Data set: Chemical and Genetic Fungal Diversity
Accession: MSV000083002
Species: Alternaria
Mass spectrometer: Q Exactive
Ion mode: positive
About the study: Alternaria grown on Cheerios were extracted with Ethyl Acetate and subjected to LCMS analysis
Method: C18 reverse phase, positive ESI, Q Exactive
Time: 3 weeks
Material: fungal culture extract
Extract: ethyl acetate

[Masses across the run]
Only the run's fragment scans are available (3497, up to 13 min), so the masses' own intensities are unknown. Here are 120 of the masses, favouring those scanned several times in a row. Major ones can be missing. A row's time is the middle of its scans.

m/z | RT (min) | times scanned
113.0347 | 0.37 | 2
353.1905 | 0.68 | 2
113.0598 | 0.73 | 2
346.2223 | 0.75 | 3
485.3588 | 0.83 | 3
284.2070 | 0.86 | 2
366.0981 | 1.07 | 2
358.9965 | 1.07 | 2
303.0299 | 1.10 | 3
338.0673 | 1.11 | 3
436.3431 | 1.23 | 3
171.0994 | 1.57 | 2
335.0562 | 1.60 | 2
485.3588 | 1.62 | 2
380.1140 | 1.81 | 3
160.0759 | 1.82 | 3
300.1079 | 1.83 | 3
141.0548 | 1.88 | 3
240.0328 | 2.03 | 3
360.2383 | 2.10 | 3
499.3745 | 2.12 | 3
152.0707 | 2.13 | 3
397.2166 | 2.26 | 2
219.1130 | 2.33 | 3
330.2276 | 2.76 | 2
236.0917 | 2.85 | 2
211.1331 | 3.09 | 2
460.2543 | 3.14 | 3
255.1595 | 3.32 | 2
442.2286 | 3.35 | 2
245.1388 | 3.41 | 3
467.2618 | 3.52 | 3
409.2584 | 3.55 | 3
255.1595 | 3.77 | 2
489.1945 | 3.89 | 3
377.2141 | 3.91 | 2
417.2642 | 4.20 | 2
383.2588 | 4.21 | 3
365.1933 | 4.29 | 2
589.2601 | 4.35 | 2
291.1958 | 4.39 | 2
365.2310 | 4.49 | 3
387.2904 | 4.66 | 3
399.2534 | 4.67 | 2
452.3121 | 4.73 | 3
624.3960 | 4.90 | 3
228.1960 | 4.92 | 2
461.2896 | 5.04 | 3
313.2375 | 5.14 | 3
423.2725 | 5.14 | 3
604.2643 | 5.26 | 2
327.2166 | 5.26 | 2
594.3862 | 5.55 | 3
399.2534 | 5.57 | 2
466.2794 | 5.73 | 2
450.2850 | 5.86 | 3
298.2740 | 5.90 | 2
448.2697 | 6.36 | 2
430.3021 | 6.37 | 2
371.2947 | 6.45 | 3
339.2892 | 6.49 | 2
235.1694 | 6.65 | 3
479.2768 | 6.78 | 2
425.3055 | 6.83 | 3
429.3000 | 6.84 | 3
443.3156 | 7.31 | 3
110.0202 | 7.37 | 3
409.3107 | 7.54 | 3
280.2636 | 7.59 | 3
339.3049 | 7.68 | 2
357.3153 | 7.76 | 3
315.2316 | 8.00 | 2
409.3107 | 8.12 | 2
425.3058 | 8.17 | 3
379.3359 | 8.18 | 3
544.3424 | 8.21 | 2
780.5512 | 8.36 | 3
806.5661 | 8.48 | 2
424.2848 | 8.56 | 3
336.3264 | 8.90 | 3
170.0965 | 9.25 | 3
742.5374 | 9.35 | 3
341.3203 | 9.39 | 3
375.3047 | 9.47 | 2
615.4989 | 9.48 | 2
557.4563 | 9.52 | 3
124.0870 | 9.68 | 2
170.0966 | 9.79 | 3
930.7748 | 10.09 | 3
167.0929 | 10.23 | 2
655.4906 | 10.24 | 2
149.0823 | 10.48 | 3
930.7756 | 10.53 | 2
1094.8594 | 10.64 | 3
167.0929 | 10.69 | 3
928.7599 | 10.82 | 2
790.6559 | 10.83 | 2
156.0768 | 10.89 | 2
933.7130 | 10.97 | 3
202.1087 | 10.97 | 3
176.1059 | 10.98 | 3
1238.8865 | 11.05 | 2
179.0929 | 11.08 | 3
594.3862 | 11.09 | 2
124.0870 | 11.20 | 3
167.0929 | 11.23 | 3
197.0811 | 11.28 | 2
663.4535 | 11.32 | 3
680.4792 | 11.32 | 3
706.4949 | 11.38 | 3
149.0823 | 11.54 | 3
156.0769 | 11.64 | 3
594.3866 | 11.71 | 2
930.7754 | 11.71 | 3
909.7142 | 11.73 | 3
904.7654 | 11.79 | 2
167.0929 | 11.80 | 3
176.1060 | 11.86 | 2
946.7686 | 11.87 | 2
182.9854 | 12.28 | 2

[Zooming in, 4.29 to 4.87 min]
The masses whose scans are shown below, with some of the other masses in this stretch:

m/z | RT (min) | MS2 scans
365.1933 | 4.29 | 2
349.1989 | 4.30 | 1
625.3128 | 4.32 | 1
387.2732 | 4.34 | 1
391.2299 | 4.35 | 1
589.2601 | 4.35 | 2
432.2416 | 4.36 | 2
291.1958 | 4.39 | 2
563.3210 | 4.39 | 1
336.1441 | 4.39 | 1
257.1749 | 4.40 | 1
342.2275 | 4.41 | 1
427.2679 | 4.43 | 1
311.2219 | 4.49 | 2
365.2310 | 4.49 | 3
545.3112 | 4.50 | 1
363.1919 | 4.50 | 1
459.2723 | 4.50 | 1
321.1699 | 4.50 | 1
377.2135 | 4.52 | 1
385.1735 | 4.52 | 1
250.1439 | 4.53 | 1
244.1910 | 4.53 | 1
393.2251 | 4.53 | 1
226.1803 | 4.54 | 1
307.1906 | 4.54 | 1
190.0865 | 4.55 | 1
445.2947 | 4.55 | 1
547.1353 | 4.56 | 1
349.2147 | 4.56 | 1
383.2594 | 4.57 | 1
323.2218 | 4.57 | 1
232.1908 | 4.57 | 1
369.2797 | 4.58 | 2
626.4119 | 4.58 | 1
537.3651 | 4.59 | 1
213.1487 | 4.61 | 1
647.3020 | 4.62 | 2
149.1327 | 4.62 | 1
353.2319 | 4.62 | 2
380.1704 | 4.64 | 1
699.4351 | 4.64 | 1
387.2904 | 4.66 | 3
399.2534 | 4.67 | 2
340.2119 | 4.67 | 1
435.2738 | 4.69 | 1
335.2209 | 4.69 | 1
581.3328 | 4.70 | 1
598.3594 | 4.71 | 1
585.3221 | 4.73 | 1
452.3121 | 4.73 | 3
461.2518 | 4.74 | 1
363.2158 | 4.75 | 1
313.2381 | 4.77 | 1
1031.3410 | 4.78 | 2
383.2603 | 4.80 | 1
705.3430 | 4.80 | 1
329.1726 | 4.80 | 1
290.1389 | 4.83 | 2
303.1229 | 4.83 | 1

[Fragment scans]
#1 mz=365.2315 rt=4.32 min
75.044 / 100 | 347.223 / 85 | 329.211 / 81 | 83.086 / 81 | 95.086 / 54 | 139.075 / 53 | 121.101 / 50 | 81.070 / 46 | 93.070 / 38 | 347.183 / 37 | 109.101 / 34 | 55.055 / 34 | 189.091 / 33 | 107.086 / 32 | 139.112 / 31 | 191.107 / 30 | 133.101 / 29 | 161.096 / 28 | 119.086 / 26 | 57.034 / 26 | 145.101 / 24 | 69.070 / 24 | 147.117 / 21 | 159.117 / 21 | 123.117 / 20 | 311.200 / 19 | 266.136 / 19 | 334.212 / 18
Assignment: Ion formula probably C21H33O5+.

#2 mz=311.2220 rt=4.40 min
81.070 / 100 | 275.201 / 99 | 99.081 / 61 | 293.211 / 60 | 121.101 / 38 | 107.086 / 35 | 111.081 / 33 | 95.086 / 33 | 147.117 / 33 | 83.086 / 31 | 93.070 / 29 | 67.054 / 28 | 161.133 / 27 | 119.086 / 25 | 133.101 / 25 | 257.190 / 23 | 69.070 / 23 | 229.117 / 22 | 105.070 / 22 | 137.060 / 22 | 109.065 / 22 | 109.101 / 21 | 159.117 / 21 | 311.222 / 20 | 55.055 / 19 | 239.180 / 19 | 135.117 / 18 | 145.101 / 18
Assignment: Ion formula C18H31O4+; adduct and structure open.

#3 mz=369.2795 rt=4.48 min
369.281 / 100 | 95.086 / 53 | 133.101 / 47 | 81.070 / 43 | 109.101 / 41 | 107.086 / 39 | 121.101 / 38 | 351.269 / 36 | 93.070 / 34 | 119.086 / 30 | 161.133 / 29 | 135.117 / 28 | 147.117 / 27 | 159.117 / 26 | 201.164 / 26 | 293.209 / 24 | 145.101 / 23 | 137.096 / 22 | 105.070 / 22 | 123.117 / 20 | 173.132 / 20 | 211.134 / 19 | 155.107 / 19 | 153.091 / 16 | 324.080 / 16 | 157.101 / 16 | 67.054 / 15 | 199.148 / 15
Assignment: Ion formula C25H37O2+; adduct and structure open.

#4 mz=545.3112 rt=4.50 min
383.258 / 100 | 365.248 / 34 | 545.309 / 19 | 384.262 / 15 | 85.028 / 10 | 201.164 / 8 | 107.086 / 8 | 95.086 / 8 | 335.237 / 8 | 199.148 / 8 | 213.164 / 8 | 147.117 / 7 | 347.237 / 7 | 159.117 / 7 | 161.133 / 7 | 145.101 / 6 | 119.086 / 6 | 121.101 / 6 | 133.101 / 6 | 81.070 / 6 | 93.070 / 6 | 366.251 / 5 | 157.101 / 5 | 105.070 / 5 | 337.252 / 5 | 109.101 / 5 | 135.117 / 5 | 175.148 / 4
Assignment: Ion formula C31H45O8+; adduct and structure open.

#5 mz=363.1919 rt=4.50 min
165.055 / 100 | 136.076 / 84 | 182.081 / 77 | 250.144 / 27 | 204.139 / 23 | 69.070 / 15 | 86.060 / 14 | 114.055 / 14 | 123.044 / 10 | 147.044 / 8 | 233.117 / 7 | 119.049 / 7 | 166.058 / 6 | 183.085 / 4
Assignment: Ion C19H27N2O5+, likely [M+H]+ of C19H26N2O5; structure open. Class: Carboxylic acids and derivatives.
Possible structures for C19H26N2O5 [M+H]+ (probability): CC(=O)NC(C)C(=O)NC(Cc1ccc(OCC=C(C)C)cc1)C(=O)O (in silico): 21%; something else: 79%

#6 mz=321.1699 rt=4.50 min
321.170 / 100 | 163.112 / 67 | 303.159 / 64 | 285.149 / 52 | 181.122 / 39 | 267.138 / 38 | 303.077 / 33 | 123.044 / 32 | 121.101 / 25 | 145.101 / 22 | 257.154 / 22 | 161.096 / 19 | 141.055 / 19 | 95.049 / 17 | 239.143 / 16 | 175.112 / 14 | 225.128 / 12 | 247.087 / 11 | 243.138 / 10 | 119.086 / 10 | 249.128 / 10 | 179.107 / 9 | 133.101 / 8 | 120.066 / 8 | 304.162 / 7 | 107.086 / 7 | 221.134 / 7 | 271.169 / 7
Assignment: Ion C18H25O5+, likely [M+H]+ of C18H24O5; structure open.
Possible structures for C18H24O5 [M+H]+ (probability): CC12CCC3C(CCC4(O)C(O)C(=O)C=CC34O)C1CCC2=O: 4%; Tricycloalternarene L, CC(CCC(=O)O)C1=CCC2(C)OC3=C(CC12)C(=O)CCC3O: 3%; Tricycloalternarene a, CC(CCC(=O)O)C1=CCC2(C)OC3=C(CC12)C(=O)C(O)CC3: 3%; something else: 90%

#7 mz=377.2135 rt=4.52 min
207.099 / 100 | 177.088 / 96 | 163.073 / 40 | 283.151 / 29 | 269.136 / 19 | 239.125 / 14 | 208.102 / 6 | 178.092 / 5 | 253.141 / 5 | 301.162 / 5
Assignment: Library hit: COCN(CO)c1nc(N(COC)COC)nc(N(COC)COC)n1; C14H28N6O6; [M+H]+.

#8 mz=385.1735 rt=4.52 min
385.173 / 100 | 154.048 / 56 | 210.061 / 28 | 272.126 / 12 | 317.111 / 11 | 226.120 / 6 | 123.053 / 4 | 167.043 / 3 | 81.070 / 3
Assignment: Appears at about the same time as scan 5, and together they fit one molecule, C19H26N2O5, as [M+H]+ there and [M+Na]+ here. So this ion is probably C19H26N2NaO5+.

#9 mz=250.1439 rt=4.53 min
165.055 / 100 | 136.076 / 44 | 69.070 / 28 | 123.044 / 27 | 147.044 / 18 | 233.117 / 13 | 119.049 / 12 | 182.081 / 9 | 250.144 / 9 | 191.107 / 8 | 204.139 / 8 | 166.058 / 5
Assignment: Ion formula C14H20NO3+; adduct and structure open. Class: Carboxylic acids and derivatives.

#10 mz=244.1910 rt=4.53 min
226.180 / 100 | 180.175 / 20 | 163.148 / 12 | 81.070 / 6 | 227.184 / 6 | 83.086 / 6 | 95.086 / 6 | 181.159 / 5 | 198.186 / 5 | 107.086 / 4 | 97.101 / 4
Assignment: Ion C13H26NO3+, likely [M+H]+ of C13H25NO3; structure open. Class: Fatty Acyls.
Possible structures for C13H25NO3 [M+H]+ (probability): 13-amino-13-oxotridecanoic acid, NC(=O)CCCCCCCCCCCC(=O)O (in silico): 21%; something else: 79%

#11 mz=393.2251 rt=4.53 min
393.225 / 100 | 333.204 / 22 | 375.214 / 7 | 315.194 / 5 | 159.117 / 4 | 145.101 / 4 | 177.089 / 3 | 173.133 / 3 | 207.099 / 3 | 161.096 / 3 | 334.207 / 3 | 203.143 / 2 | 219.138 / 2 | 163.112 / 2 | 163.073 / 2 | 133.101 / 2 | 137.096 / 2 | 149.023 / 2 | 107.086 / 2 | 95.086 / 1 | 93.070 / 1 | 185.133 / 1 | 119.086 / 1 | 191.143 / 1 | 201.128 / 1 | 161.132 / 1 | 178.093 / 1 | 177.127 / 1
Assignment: Ion C20H34NaO6+, likely [M+Na]+ of C20H34O6; structure open.

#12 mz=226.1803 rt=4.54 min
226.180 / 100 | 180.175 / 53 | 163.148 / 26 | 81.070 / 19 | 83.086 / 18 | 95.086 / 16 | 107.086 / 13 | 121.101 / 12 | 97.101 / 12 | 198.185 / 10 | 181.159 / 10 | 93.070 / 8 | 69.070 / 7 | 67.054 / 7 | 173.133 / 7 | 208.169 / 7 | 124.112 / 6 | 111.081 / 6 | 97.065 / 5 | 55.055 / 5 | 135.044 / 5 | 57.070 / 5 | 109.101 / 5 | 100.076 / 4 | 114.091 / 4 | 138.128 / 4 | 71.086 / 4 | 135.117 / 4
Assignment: Comes out with scan 10, and together they fit one molecule, C13H25NO3, as [M+H]+ there and [M+H-H2O]+ here. That would make the ion C13H24NO2+.

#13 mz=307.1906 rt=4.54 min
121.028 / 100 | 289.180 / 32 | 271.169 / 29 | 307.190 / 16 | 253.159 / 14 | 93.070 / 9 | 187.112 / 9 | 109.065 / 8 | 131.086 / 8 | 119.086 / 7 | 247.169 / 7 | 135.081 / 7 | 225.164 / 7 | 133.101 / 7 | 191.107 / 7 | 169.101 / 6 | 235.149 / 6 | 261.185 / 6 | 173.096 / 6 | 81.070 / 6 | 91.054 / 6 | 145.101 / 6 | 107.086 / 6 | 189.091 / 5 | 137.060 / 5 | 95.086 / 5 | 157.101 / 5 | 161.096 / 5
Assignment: Ion formula C18H27O4+; adduct and structure open.

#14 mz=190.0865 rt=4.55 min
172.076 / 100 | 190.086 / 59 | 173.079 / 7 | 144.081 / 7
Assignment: Ion formula C11H12NO2+; adduct and structure open.

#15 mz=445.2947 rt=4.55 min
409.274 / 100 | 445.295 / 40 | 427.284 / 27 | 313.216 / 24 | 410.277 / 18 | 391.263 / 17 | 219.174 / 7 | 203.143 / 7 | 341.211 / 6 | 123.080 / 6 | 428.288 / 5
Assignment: Ion formula C27H41O5+; adduct and structure open.

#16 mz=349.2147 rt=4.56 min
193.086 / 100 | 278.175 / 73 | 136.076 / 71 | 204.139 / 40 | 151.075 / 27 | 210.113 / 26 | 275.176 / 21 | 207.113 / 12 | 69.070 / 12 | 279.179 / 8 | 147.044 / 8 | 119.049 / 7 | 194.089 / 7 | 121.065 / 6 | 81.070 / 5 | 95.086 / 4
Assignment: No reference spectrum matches. No formula scored well. By mass alone: 136.076 C8H10NO+, 121.065 C8H9O+, 69.070 C5H9+.

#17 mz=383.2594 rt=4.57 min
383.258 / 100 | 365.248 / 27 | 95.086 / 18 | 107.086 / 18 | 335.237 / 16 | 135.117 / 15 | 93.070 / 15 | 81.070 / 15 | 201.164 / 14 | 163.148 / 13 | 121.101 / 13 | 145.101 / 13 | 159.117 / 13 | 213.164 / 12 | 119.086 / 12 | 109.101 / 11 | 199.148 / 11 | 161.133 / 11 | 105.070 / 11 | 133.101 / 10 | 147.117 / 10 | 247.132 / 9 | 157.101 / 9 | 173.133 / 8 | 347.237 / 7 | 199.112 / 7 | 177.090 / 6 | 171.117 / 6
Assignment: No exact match. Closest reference: terpestacin, CC1=CCC2(C)C(=O)C(O)=C(C(C)CO)C2CC=C(C)C(O)CCC(C)=CCC1 ([M+H-H2O]+ 385.2737), shifted by -2.0157 (-H2). That gives C25H35O3+. Treat the relationship as a lead only.

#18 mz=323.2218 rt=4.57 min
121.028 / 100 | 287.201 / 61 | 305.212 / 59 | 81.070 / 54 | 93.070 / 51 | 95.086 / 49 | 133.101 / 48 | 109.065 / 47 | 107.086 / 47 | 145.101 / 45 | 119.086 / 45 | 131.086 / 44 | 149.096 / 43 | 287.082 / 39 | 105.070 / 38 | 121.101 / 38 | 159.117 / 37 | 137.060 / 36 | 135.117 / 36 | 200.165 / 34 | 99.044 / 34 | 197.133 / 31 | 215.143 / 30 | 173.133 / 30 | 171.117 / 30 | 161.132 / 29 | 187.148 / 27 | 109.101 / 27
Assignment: Ion C19H31O4+, likely [M+H]+ of C19H30O4; structure open.

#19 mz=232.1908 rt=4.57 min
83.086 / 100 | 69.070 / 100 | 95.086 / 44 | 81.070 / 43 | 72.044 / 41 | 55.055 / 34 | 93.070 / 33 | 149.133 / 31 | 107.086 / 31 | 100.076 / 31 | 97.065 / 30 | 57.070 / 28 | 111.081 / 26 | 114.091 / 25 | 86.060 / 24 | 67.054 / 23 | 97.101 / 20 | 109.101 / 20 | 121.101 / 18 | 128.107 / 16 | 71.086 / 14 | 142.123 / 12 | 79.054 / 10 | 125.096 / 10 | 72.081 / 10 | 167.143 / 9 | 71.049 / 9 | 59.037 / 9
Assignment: Ion formula C12H26NO3+; adduct and structure open.

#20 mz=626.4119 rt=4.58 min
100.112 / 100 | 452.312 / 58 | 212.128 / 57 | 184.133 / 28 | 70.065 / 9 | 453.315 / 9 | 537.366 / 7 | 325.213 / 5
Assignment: Ion C31H56N5O8+, likely [M+H]+ of C31H55N5O8; structure open.

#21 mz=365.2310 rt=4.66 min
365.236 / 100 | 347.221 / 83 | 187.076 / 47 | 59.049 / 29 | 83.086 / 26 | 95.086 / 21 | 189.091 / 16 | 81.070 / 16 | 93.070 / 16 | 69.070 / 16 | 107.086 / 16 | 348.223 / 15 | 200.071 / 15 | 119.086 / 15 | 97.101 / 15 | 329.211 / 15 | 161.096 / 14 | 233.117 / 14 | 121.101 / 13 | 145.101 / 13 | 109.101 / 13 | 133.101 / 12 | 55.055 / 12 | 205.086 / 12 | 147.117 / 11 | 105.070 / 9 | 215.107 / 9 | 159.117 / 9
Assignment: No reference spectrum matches. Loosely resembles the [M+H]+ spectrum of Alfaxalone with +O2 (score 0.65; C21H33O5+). No formula scored well. Neutral losses: H2O to 347.221, 2 H2O to 329.211. By mass alone: 95.086 C7H11+, 93.070 C7H9+, 83.086 C6H11+, 81.070 C6H9+, 59.049 C3H7O+.

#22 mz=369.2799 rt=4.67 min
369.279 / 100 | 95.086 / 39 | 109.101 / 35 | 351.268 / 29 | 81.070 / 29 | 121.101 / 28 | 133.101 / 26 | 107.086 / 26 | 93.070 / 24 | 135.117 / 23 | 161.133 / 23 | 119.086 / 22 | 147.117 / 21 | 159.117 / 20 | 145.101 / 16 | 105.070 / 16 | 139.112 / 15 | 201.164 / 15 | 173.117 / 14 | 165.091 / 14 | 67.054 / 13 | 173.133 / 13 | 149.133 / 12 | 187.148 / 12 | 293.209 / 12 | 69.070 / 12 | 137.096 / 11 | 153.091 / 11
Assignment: Ion formula C25H37O2+; adduct and structure open.

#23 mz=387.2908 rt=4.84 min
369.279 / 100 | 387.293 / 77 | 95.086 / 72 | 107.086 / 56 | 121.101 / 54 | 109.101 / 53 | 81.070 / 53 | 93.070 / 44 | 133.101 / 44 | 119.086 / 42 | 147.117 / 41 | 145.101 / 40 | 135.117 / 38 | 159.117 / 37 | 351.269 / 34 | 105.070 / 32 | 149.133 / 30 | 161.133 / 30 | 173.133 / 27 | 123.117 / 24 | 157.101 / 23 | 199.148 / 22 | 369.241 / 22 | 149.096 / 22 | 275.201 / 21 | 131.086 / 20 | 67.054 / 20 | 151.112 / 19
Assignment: Tentative: 9-acetyl-17-hydroxy-10,14-dimethyl-20-oxahexacyclo[11.9.0.0<2,10>.0<4,9>.0<14, 19>.0<19,21>]docosane (C25H38O3, [M+H]+), CC(=O)C12CCCCC1CC1C3CC4OC45CC(O)CCC5(C)C3CCC12C, or a close isomer. Compound class: Steroids and steroid derivatives.

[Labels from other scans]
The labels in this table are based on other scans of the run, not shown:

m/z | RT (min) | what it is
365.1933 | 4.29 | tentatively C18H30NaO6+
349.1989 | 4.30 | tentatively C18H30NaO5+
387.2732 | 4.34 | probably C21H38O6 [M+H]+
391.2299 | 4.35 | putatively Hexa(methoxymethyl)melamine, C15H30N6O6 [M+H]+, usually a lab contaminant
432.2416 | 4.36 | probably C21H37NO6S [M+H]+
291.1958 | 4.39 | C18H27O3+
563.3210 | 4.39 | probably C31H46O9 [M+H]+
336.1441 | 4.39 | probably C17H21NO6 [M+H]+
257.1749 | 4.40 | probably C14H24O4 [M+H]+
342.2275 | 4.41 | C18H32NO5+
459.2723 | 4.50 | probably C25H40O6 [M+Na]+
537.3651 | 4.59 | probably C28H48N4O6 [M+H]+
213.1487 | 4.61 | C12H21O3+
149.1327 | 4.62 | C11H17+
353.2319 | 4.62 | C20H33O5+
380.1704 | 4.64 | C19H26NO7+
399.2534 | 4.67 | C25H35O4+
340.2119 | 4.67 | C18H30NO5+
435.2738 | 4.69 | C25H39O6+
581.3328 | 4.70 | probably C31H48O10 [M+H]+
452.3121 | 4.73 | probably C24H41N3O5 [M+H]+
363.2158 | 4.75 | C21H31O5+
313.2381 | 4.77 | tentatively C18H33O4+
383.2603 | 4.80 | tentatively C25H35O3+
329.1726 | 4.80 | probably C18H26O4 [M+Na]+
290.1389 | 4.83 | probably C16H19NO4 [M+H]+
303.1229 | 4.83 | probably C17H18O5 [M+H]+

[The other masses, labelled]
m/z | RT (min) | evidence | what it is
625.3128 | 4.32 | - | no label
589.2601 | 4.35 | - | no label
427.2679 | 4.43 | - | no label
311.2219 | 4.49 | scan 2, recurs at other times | C18H31O4+ (perhaps background, or a peak's tail)
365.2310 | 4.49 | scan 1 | tentatively C21H33O5+
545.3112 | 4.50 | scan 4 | C31H45O8+
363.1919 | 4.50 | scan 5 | probably C19H26N2O5 [M+H]+
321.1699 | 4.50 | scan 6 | probably C18H24O5 [M+H]+
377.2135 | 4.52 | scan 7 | putatively COCN(CO)c1nc(N(COC)COC)nc(N(COC)COC)n1, C14H28N6O6 [M+H]+, usually a lab contaminant
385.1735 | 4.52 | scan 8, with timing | probably [M+Na]+ of the molecule that gives 363.1919 (C19H26N2O5)
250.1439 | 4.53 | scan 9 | C14H20NO3+
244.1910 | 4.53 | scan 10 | probably C13H25NO3 [M+H]+
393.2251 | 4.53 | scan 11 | probably C20H34O6 [M+Na]+
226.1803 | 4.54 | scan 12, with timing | probably [M+H-H2O]+ of the molecule that gives 244.1910 (C13H25NO3)
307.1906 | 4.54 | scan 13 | C18H27O4+
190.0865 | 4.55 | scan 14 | C11H12NO2+
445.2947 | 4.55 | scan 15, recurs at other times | C27H41O5+ (perhaps background, or a peak's tail)
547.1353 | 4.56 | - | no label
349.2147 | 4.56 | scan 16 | no label
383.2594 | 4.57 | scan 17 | C25H35O3+
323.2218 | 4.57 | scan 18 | probably C19H30O4 [M+H]+
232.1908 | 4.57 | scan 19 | C12H26NO3+
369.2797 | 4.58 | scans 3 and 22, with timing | probably [M+H-H2O]+ of the molecule that gives 387.2904 (C25H38O3)
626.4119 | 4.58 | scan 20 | probably C31H55N5O8 [M+H]+
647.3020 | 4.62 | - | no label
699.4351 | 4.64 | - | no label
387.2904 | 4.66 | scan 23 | tentatively 9-acetyl-17-hydroxy-10,14-dimethyl-20-oxahexacyclo[11.9.0.0<2,10>.0<4,9>.0<14, 19>.0<19,21>]docosane or an isomer, C25H38O3 [M+H]+
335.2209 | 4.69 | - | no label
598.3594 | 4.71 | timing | probably [M+NH4]+ of the molecule that gives 581.3328 (C31H48O10)
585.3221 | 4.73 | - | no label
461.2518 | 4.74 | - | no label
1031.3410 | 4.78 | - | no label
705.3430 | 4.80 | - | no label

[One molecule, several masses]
- At 4.50 min, 2 masses probably come from one molecule, C19H26N2O5: 363.1919 [M+H]+ and 385.1735 [M+Na]+.
- At 4.53 min, 2 masses probably come from one molecule, C13H25NO3: 244.1910 [M+H]+ and 226.1803 [M+H-H2O]+.
- At 4.66 min, 2 masses probably come from one molecule, tentatively 9-acetyl-17-hydroxy-10,14-dimethyl-20-oxahexacyclo[11.9.0.0<2,10>.0<4,9>.0<14, 19>.0<19,21>]docosane or an isomer (C25H38O3): 387.2904 [M+H]+ and 369.2797 [M+H-H2O]+.
- At 4.70 min, 2 masses probably come from one molecule, C31H48O10: 581.3328 [M+H]+ and 598.3594 [M+NH4]+.